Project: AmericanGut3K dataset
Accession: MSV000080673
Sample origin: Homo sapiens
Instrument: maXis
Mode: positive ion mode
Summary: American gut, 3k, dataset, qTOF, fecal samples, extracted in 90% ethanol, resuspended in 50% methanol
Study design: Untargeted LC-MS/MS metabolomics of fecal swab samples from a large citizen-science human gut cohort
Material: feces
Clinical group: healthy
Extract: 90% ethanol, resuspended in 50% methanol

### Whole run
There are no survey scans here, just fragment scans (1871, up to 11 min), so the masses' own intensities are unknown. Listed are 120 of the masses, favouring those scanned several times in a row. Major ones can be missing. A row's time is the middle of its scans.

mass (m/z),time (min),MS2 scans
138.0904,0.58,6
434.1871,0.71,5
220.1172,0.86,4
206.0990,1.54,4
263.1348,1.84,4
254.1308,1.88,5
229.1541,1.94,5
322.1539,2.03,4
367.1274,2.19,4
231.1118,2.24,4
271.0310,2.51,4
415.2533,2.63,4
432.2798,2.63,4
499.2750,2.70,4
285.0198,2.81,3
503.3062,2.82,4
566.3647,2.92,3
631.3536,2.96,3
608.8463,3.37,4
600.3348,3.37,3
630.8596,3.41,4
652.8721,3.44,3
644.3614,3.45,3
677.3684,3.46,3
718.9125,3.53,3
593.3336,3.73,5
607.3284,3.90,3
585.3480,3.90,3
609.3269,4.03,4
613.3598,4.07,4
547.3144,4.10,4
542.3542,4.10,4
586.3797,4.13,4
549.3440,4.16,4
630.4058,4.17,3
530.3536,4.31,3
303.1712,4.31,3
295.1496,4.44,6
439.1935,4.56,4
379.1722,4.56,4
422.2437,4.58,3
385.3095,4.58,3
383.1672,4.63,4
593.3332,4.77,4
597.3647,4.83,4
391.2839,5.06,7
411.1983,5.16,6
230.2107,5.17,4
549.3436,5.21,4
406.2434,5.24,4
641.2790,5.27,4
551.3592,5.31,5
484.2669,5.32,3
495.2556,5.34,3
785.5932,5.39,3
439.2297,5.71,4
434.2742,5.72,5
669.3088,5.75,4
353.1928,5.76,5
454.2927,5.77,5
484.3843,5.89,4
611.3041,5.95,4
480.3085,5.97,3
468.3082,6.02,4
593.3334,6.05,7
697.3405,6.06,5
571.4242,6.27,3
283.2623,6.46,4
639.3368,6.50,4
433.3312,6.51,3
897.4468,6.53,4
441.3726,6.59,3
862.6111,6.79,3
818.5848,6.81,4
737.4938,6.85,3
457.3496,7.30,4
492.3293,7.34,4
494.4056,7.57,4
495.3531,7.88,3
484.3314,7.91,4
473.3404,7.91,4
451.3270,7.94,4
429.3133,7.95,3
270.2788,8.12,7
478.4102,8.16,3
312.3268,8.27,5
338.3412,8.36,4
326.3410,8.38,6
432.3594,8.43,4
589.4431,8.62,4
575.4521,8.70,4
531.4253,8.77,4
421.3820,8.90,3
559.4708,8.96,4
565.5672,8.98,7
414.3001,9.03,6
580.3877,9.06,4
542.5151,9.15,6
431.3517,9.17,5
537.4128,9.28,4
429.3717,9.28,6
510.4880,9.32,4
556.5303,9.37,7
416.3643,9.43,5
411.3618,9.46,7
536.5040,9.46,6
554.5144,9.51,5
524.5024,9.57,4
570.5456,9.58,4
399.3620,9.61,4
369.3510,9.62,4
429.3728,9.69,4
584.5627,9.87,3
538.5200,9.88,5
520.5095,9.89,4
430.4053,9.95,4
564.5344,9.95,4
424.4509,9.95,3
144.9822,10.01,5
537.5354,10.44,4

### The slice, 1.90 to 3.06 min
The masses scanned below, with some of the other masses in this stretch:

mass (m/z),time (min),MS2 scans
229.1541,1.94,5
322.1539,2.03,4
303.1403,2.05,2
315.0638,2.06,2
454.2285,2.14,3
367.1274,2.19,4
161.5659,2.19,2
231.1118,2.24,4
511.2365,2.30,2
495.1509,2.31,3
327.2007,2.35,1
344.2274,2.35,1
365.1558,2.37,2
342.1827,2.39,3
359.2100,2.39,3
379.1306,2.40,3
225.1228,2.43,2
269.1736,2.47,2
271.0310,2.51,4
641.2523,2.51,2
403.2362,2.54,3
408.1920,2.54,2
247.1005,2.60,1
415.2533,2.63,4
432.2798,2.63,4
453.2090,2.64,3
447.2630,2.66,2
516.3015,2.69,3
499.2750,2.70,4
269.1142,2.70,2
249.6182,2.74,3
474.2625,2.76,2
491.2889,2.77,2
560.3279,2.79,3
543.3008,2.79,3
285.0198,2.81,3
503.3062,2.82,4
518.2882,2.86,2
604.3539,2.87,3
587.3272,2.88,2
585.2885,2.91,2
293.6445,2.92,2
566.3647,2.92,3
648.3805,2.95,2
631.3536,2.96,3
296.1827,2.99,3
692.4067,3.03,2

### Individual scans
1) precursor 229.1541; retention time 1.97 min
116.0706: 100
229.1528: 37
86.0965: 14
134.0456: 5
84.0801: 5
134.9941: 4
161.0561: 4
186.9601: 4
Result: Likely formula C11H20N2O3 ([M+H]+, ion C11H21N2O3+). Estimated probability 0.97. Likely class: Carboxylic acids and derivatives.
Peak assignments:
229.1528: C11H21N2O3+ (precursor)
116.0706: C5H10NO2+
86.0965: C5H12N+
84.0801: C5H10N+

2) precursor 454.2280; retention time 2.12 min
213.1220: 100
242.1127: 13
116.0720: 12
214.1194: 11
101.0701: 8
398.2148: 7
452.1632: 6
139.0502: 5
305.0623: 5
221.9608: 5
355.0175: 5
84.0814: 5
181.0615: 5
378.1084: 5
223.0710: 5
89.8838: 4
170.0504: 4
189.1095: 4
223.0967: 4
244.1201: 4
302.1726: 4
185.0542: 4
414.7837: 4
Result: Likely formula C20H31N5O7 ([M+H]+, ion C20H32N5O7+). This scan alone may not settle the call. Estimated probability 0.76.
Peak assignments:
242.1127: C10H16N3O4+
223.0710: C10H11N2O4+
213.1220: C10H17N2O3+
185.0542: C7H9N2O4+
139.0502: C6H7N2O2+
101.0701: C4H9N2O+
84.0814: C5H10N+
Possible structures for C20H31N5O7 [M+H]+ (probability):
CC(=O)NC(C)C(=O)NC(CCC(N)=O)C(=O)N1CCCC1C(=O)N1CCCC1C(=O)O (in silico): 14%
something else: 86%

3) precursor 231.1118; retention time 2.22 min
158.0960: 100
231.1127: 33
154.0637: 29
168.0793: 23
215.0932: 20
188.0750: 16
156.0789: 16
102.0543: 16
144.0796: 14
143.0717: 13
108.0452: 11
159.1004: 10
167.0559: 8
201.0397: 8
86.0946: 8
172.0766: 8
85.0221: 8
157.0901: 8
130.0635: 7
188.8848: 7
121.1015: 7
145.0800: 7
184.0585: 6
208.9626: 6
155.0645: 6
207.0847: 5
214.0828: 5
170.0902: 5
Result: [M+H]+ of C13H14N2O2. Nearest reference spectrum Tetrahydroharman-3-carboxylic acid, c12ccccc1c1c([nH]2)C(C)NC(C(=O)O)C1; the fit is partial, so an isomer is as likely.
Peak assignments:
231.1127: C13H15N2O2+ (precursor)
168.0793: C12H10N+ loss of CH5NO2
158.0960: C11H12N+ loss of C2H3NO2
154.0637: C11H8N+ loss of C2H7NO2
144.0796: C10H10N+ loss of C3H5NO2
143.0717: C10H9N+•
130.0635: C9H8N+

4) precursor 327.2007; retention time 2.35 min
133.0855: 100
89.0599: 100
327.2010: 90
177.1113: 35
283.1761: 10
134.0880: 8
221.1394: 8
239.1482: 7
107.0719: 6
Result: [M+H]+ of C14H30O8: heptaethylene glycol, OCCOCCOCCOCCOCCOCCOCCO. Estimated probability 0.96. Likely class: Organooxygen compounds.
Peak assignments:
327.2010: C14H31O8+ (precursor)
283.1761: C12H27O7+ loss of C2H4O
239.1482: C10H23O6+ (piece *OCCOCCOCCOCCOCCO)
177.1113: C8H17O4+ (piece *CCOCCOCCOCCO)
133.0855: C6H13O3+ (piece *CCOCCOCCO)
89.0599: C4H9O2+ (piece *CCOCCO)
Possible structures for C14H30O8 [M+H]+ (probability):
heptaethylene glycol, OCCOCCOCCOCCOCCOCCOCCO: 96%
something else: 4%

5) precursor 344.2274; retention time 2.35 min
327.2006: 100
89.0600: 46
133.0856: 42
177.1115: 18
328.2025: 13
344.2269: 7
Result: Appears at about the same time as scan 4, and together they fit one molecule, C14H30O8, as [M+H]+ there and [M+NH4]+ here. [M+NH4]+ of C14H30O8: heptaethylene glycol, OCCOCCOCCOCCOCCOCCOCCO. Estimated probability 0.97. Likely class: Organooxygen compounds.
Peak assignments:
344.2269: C14H34NO8+ (precursor)
327.2006: C14H31O8+ loss of NH3
177.1115: C8H17O4+ (piece *CCOCCOCCOCCO)
133.0856: C6H13O3+ (piece *CCOCCOCCO)
89.0600: C4H9O2+ (piece *CCOCCO)
Possible structures for C14H30O8 [M+NH4]+ (probability):
heptaethylene glycol, OCCOCCOCCOCCOCCOCCOCCO: 97%
something else: 3%

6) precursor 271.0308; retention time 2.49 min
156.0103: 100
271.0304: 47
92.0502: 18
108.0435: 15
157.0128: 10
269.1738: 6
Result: [M+H]+ of C9H10N4O2S2: sulfamethizole, Cc1nnc(NS(=O)(=O)c2ccc(N)cc2)s1. Estimated probability 0.90.
Peak assignments:
271.0304: C9H11N4O2S2+ (precursor)
156.0103: C6H6NO2S+ (piece *S(=O)(=O)c1ccc(N)cc1)
108.0435: C6H6NO+
92.0502: C6H6N+ (piece *c1ccc(N)cc1)
Possible structures for C9H10N4O2S2 [M+H]+ (probability):
sulfamethizole, Cc1nnc(NS(=O)(=O)c2ccc(N)cc2)s1: 90%
something else: 10%

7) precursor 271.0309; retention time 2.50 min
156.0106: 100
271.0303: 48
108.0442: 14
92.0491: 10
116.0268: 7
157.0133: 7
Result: Neutral formula C9H10N4O2S2 ([M+H]+); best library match sulfamethizole, SMILES Cc1nnc(NS(=O)(=O)c2ccc(N)cc2)s1. Class: Benzenoids > Benzene and substituted derivatives.
Peak assignments:
271.0303: C9H11N4O2S2+ (precursor)
156.0106: C6H6NO2S+ (piece *S(=O)(=O)c1ccc(N)cc1)
116.0268: C3H6N3S+
108.0442: C6H6NO+
92.0491: C6H6N+ (piece *c1ccc(N)cc1)

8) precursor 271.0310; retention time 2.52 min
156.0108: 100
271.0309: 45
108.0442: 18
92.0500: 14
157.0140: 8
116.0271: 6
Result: C9H10N4O2S2, seen as [M+H]+. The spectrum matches sulfamethizole, Cc1nnc(NS(=O)(=O)c2ccc(N)cc2)s1 (MSI level 2).
Peak assignments:
271.0309: C9H11N4O2S2+ (precursor)
156.0108: C6H6NO2S+ (piece *S(=O)(=O)c1ccc(N)cc1)
116.0271: C3H6N3S+
108.0442: C6H6NO+
92.0500: C6H6N+ (piece *c1ccc(N)cc1)

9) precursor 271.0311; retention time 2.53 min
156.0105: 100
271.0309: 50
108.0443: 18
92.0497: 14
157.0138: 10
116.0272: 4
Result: Putatively sulfamethizole (C9H10N4O2S2, [M+H]+): Cc1nnc(NS(=O)(=O)c2ccc(N)cc2)s1 Stereochemistry is not determined. Class: Benzenoids > Benzene and substituted derivatives.
Peak assignments:
271.0309: C9H11N4O2S2+ (precursor)
156.0105: C6H6NO2S+ (piece *S(=O)(=O)c1ccc(N)cc1)
116.0272: C3H6N3S+
108.0443: C6H6NO+
92.0497: C6H6N+ (piece *c1ccc(N)cc1)

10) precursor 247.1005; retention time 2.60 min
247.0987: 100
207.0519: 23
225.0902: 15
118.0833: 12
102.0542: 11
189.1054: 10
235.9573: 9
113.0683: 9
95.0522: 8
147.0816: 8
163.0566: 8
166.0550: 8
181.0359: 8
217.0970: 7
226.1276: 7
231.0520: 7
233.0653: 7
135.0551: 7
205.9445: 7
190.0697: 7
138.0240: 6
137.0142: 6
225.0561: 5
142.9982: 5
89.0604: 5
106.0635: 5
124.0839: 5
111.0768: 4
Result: Low-mass fragments fit 89.0604 C4H9O2+. No formula scored well. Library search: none.

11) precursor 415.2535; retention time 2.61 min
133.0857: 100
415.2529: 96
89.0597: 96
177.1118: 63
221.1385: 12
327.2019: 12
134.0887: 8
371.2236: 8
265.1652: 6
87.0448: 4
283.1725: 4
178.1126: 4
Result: [M+H]+, C18H38O10, C(COCCO)OCCOCCOCCOCCOCCOCCOCCO, Nonaethylene glycol [level 2] Stereochemistry is not determined. Belongs to Organic oxygen compounds / Organooxygen compounds.
Peak assignments:
415.2529: C18H39O10+ (precursor)
371.2236: C16H35O9+ loss of C2H4O
327.2019: C14H31O8+ (piece *OCCOCCOCCOCCOCCOCCOCCO)
283.1725: C12H27O7+ (piece *OCCOCCOCCOCCOCCOCCO)
265.1652: C12H25O6+ (piece *CCOCCOCCOCCOCCOCCO)
221.1385: C10H21O5+ (piece *CCOCCOCCOCCOCCO)
177.1118: C8H17O4+ (piece *CCOCCOCCOCCO)
133.0857: C6H13O3+ (piece *CCOCCOCCO)
89.0597: C4H9O2+ (piece *CCOCCO)
87.0448: C4H7O2+

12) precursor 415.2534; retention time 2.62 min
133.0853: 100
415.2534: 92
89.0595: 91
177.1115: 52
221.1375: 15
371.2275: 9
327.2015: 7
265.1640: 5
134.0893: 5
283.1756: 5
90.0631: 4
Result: [M+H]+, C18H38O10, OCCOCCOCCOCCOCCOCCOCCOCCOCCO, Nonaethylene glycol [level 2].
Peak assignments:
415.2534: C18H39O10+ (precursor)
371.2275: C16H35O9+ loss of C2H4O
327.2015: C14H31O8+ (piece *OCCOCCOCCOCCOCCOCCOCCO)
283.1756: C12H27O7+ (piece *OCCOCCOCCOCCOCCOCCO)
265.1640: C12H25O6+ (piece *CCOCCOCCOCCOCCOCCO)
221.1375: C10H21O5+ (piece *CCOCCOCCOCCOCCO)
177.1115: C8H17O4+ (piece *CCOCCOCCOCCO)
133.0853: C6H13O3+ (piece *CCOCCOCCO)
89.0595: C4H9O2+ (piece *CCOCCO)

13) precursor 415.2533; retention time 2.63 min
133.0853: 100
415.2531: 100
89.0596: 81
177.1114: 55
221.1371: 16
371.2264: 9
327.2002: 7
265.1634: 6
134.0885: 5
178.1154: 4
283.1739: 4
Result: [M+H]+, C18H38O10, C(COCCOCCOCCO)OCCOCCOCCOCCOCCO, Nonaethylene glycol [level 2].
Peak assignments:
415.2531: C18H39O10+ (precursor)
371.2264: C16H35O9+ loss of C2H4O
327.2002: C14H31O8+ (piece *OCCOCCOCCOCCOCCOCCOCCO)
283.1739: C12H27O7+ (piece *OCCOCCOCCOCCOCCOCCO)
265.1634: C12H25O6+ (piece *CCOCCOCCOCCOCCOCCO)
221.1371: C10H21O5+ (piece *CCOCCOCCOCCOCCO)
177.1114: C8H17O4+ (piece *CCOCCOCCOCCO)
133.0853: C6H13O3+ (piece *CCOCCOCCO)
89.0596: C4H9O2+ (piece *CCOCCO)

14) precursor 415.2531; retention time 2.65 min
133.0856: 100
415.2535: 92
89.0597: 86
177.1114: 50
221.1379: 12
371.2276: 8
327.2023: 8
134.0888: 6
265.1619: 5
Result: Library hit: Nonaethylene glycol; C18H38O10; [M+H]+; OCCOCCOCCOCCOCCOCCOCCOCCOCCO. A positional isomer or stereoisomer could give the same spectrum. Compound class: Organic oxygen compounds / Organooxygen compounds.
Peak assignments:
415.2535: C18H39O10+ (precursor)
371.2276: C16H35O9+ loss of C2H4O
327.2023: C14H31O8+ (piece *OCCOCCOCCOCCOCCOCCOCCO)
265.1619: C12H25O6+ (piece *CCOCCOCCOCCOCCOCCO)
221.1379: C10H21O5+ (piece *CCOCCOCCOCCOCCO)
177.1114: C8H17O4+ (piece *CCOCCOCCOCCO)
133.0856: C6H13O3+ (piece *CCOCCOCCO)
89.0597: C4H9O2+ (piece *CCOCCO)

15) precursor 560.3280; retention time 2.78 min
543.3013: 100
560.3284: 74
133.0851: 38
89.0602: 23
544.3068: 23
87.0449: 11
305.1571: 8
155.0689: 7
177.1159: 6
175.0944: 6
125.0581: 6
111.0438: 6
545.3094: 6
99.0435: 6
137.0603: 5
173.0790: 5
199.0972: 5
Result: Likely formula C24H46O13 ([M+NH4]+, ion C24H50NO13+). Estimated probability 0.96.
Peak assignments:
560.3284: C24H50NO13+ (precursor)
543.3013: C24H47O13+ loss of NH3
305.1571: C14H25O7+
199.0972: C10H15O4+
173.0790: C8H13O4+
155.0689: C8H11O3+
137.0603: C8H9O2+
133.0851: C6H13O3+
125.0581: C7H9O2+
111.0438: C6H7O2+
99.0435: C5H7O2+
89.0602: C4H9O2+
87.0449: C4H7O2+

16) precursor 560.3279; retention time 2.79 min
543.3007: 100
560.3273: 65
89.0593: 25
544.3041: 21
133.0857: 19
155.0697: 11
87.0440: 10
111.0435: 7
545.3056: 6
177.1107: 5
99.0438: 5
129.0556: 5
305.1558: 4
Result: Likely formula C24H46O13 ([M+NH4]+, ion C24H50NO13+). Estimated probability 0.96.
Peak assignments:
560.3273: C24H50NO13+ (precursor)
543.3007: C24H47O13+ loss of NH3
177.1107: C8H17O4+
155.0697: C8H11O3+
133.0857: C6H13O3+
111.0435: C6H7O2+
99.0438: C5H7O2+
89.0593: C4H9O2+
87.0440: C4H7O2+

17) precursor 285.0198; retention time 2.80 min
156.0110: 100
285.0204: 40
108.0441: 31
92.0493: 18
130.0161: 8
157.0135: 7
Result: Level 2: Sulfachloropyridazine | C10H9ClN4O2S | [M+H]+ | c1cc(NS(=O)(=O)c2ccc(N)cc2)nnc1Cl Could also be Sulfaclozine (Nc1ccc(S(=O)(=O)Nc2cncc(Cl)n2)cc1). Class: Benzenoids / Benzene and substituted derivatives.
Peak assignments:
285.0204: C10H10ClN4O2S+ (precursor)
156.0110: C6H6NO2S+
130.0161: C4H5ClN3+
108.0441: C6H6NO+
92.0493: C6H6N+

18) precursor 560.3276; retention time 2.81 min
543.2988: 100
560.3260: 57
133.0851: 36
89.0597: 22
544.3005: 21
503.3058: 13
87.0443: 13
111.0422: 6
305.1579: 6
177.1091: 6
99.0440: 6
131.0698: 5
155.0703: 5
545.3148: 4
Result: Likely formula C24H46O13 ([M+NH4]+, ion C24H50NO13+). Estimated probability 0.94.
Peak assignments:
560.3260: C24H50NO13+ (precursor)
543.2988: C24H47O13+ loss of NH3
503.3058: C22H47O12+ loss of C2H3NO
305.1579: C14H25O7+
155.0703: C8H11O3+
133.0851: C6H13O3+
131.0698: C6H11O3+
99.0440: C5H7O2+
89.0597: C4H9O2+
87.0443: C4H7O2+

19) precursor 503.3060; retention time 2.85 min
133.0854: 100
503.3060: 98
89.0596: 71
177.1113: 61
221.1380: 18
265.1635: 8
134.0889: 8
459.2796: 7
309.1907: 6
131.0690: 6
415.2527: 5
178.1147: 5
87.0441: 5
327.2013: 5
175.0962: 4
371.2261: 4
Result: Putatively undecaethylene glycol (C22H46O12, [M+H]+): OCCOCCOCCOCCOCCOCCOCCOCCOCCOCCOCCO.
Peak assignments:
503.3060: C22H47O12+ (precursor)
327.2013: C14H31O8+ (piece *OCCOCCOCCOCCOCCOCCOCCO)
265.1635: C12H25O6+ (piece *CCOCCOCCOCCOCCOCCO)
221.1380: C10H21O5+ (piece *CCOCCOCCOCCOCCO)
177.1113: C8H17O4+ (piece *CCOCCOCCOCCO)
175.0962: C8H15O4+
133.0854: C6H13O3+ (piece *CCOCCOCCO)
131.0690: C6H11O3+
89.0596: C4H9O2+ (piece *CCOCCO)
87.0441: C4H7O2+

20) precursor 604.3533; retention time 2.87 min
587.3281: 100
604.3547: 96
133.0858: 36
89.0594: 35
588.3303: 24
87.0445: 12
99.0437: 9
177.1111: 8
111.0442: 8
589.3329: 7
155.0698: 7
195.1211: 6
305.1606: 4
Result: Likely formula C26H50O14 ([M+NH4]+, ion C26H54NO14+). Estimated probability 0.95.
Peak assignments:
604.3547: C26H54NO14+ (precursor)
587.3281: C26H51O14+ loss of NH3
195.1211: C8H19O5+
177.1111: C8H17O4+
155.0698: C8H11O3+
133.0858: C6H13O3+
111.0442: C6H7O2+
99.0437: C5H7O2+
89.0594: C4H9O2+
87.0445: C4H7O2+

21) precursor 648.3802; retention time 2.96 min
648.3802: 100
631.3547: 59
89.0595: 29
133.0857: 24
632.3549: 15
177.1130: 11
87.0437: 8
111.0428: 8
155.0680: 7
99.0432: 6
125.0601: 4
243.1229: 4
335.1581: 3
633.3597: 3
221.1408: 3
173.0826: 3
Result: Likely formula C28H54O15 ([M+NH4]+, ion C28H58NO15+). Estimated probability 0.94.
Peak assignments:
648.3802: C28H58NO15+ (precursor)
631.3547: C28H55O15+ loss of NH3
243.1229: C12H19O5+
177.1130: C11H15NO+•
133.0857: C6H13O3+
125.0601: C7H9O2+
111.0428: C6H7O2+
99.0432: C5H7O2+
89.0595: C4H9O2+
87.0437: C4H7O2+
Possible structures for C28H54O15 [M+NH4]+ (probability):
OCCOCCOCCOCCOCCOCCOC1COC2C(OCCOCCOCCOCCOCCO)COC12 (in silico): 8%
O=C(O)CCCCC(=O)OCCOCCOCCOCCOCCOCCOCCOCCOCCOCCOCCO: 5%
something else: 87%

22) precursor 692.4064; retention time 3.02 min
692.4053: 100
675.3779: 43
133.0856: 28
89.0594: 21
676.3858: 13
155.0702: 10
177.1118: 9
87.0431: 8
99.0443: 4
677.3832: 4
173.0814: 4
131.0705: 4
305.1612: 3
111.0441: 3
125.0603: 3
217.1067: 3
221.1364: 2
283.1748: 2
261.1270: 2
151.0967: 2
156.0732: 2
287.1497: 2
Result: Likely formula C30H58O16 ([M+NH4]+, ion C30H62NO16+). Estimated probability 0.92.
Peak assignments:
692.4053: C30H62NO16+ (precursor)
675.3779: C30H59O16+ loss of NH3
287.1497: C14H23O6+
283.1748: C12H27O7+
261.1270: C19H17O+
221.1364: C10H21O5+
217.1067: C10H17O5+
177.1118: C8H17O4+
173.0814: C8H13O4+
155.0702: C8H11O3+
151.0967: C6H15O4+
133.0856: C6H13O3+
131.0705: C6H11O3+
125.0603: C7H9O2+
111.0441: C6H7O2+
99.0443: C5H7O2+
89.0594: C4H9O2+
87.0431: C4H7O2+
Possible structures for C30H58O16 [M+NH4]+ (probability):
OCCOCCOCCOCCOCCOCCOC1COC2C(OCCOCCOCCOCCOCCOCCO)COC12 (in silico): 8%
O=C(O)CCCCC(=O)OCCOCCOCCOCCOCCOCCOCCOCCOCCOCCOCCOCCO: 4%
O=C(CCCCC(=O)OCCOCCOCCOCCOCCOCCO)OCCOCCOCCOCCOCCOCCO (in silico): 3%
something else: 85%

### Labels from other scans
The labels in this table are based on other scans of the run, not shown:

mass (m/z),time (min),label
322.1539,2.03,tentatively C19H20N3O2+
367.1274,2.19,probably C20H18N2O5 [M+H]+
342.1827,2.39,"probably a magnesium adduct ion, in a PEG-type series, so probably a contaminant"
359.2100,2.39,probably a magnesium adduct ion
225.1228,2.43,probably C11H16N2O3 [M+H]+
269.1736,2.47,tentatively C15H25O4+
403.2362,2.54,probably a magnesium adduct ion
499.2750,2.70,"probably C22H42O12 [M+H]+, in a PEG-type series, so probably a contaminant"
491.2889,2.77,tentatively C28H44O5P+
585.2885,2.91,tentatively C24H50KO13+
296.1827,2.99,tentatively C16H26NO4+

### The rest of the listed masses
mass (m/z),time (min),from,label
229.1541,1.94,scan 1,probably C11H20N2O3 [M+H]+
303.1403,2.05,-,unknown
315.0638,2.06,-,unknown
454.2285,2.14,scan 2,probably C20H31N5O7 [M+H]+
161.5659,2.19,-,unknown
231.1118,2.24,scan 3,"tentatively Tetrahydroharman-3-carboxylic acid or an isomer, C13H14N2O2 [M+H]+"
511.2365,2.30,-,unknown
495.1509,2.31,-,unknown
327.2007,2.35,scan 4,"heptaethylene glycol, C14H30O8 [M+H]+, usually a lab contaminant"
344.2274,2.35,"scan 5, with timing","probably [M+NH4]+ of the molecule that gives 327.2007 (heptaethylene glycol), usually a lab contaminant"
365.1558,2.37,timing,"probably [M+K]+ of the molecule that gives 327.2007 (heptaethylene glycol), usually a lab contaminant"
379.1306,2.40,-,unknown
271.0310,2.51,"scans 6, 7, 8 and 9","sulfamethizole, C9H10N4O2S2 [M+H]+, often an added standard"
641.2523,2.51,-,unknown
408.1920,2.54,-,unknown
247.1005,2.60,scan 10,unknown
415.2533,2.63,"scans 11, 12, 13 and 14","putatively Nonaethylene glycol, C18H38O10 [M+H]+, usually a lab contaminant"
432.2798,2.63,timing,"probably [M+NH4]+ of the molecule that gives 415.2533 (putatively Nonaethylene glycol), usually a lab contaminant"
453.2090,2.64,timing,"probably [M+K]+ of the molecule that gives 415.2533 (putatively Nonaethylene glycol), usually a lab contaminant"
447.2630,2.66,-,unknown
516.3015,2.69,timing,"probably [M+NH4]+ of the molecule that gives 499.2750 (C22H42O12), in a PEG-type series, so probably a contaminant"
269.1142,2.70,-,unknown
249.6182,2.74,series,"probably an ethoxylated polymer, one of a series with steps of C2H4O"
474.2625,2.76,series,"probably an ethoxylated polymer, one of a series with steps of C2H4O"
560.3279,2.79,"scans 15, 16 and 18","probably C24H46O13 [M+NH4]+, in a PEG-type series, so probably a contaminant"
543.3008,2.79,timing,"probably [M+H]+ of the molecule that gives 560.3279 (C24H46O13), in a PEG-type series, so probably a contaminant"
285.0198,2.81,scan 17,"putatively Sulfachloropyridazine or an isomer, C10H9ClN4O2S [M+H]+, often an added standard"
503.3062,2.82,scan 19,"putatively undecaethylene glycol, C22H46O12 [M+H]+, usually a lab contaminant"
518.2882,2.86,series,"probably an ethoxylated polymer, one of a series with steps of C2H4O"
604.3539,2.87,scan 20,"probably C26H50O14 [M+NH4]+, in a PEG-type series, so probably a contaminant"
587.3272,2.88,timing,"probably [M+H]+ of the molecule that gives 604.3539 (C26H50O14), in a PEG-type series, so probably a contaminant"
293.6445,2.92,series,"probably an ethoxylated polymer, one of a series with steps of C2H4O"
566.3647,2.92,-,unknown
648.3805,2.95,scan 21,"probably C28H54O15 [M+NH4]+, in a PEG-type series, so probably a contaminant"
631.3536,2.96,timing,"probably [M+H]+ of the molecule that gives 648.3805 (C28H54O15), in a PEG-type series, so probably a contaminant"
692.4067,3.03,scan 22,"probably C30H58O16 [M+NH4]+, in a PEG-type series, so probably a contaminant"

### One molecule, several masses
- At 2.35 min, 3 masses probably come from one molecule, heptaethylene glycol (C14H30O8), usually a lab contaminant: 327.2007 [M+H]+, 344.2274 [M+NH4]+ and 365.1558 [M+K]+.
- At 2.63 min, 3 masses probably come from one molecule, putatively Nonaethylene glycol (C18H38O10), usually a lab contaminant: 415.2533 [M+H]+, 432.2798 [M+NH4]+ and 453.2090 [M+K]+.
- At 2.70 min, 2 masses probably come from one molecule, C22H42O12, in a PEG-type series, so probably a contaminant: 499.2750 [M+H]+ and 516.3015 [M+NH4]+.
- At 2.79 min, 2 masses probably come from one molecule, C24H46O13, in a PEG-type series, so probably a contaminant: 560.3279 [M+NH4]+ and 543.3008 [M+H]+.
- At 2.87 min, 2 masses probably come from one molecule, C26H50O14, in a PEG-type series, so probably a contaminant: 604.3539 [M+NH4]+ and 587.3272 [M+H]+.
- At 2.95 min, 2 masses probably come from one molecule, C28H54O15, in a PEG-type series, so probably a contaminant: 648.3805 [M+NH4]+ and 631.3536 [M+H]+.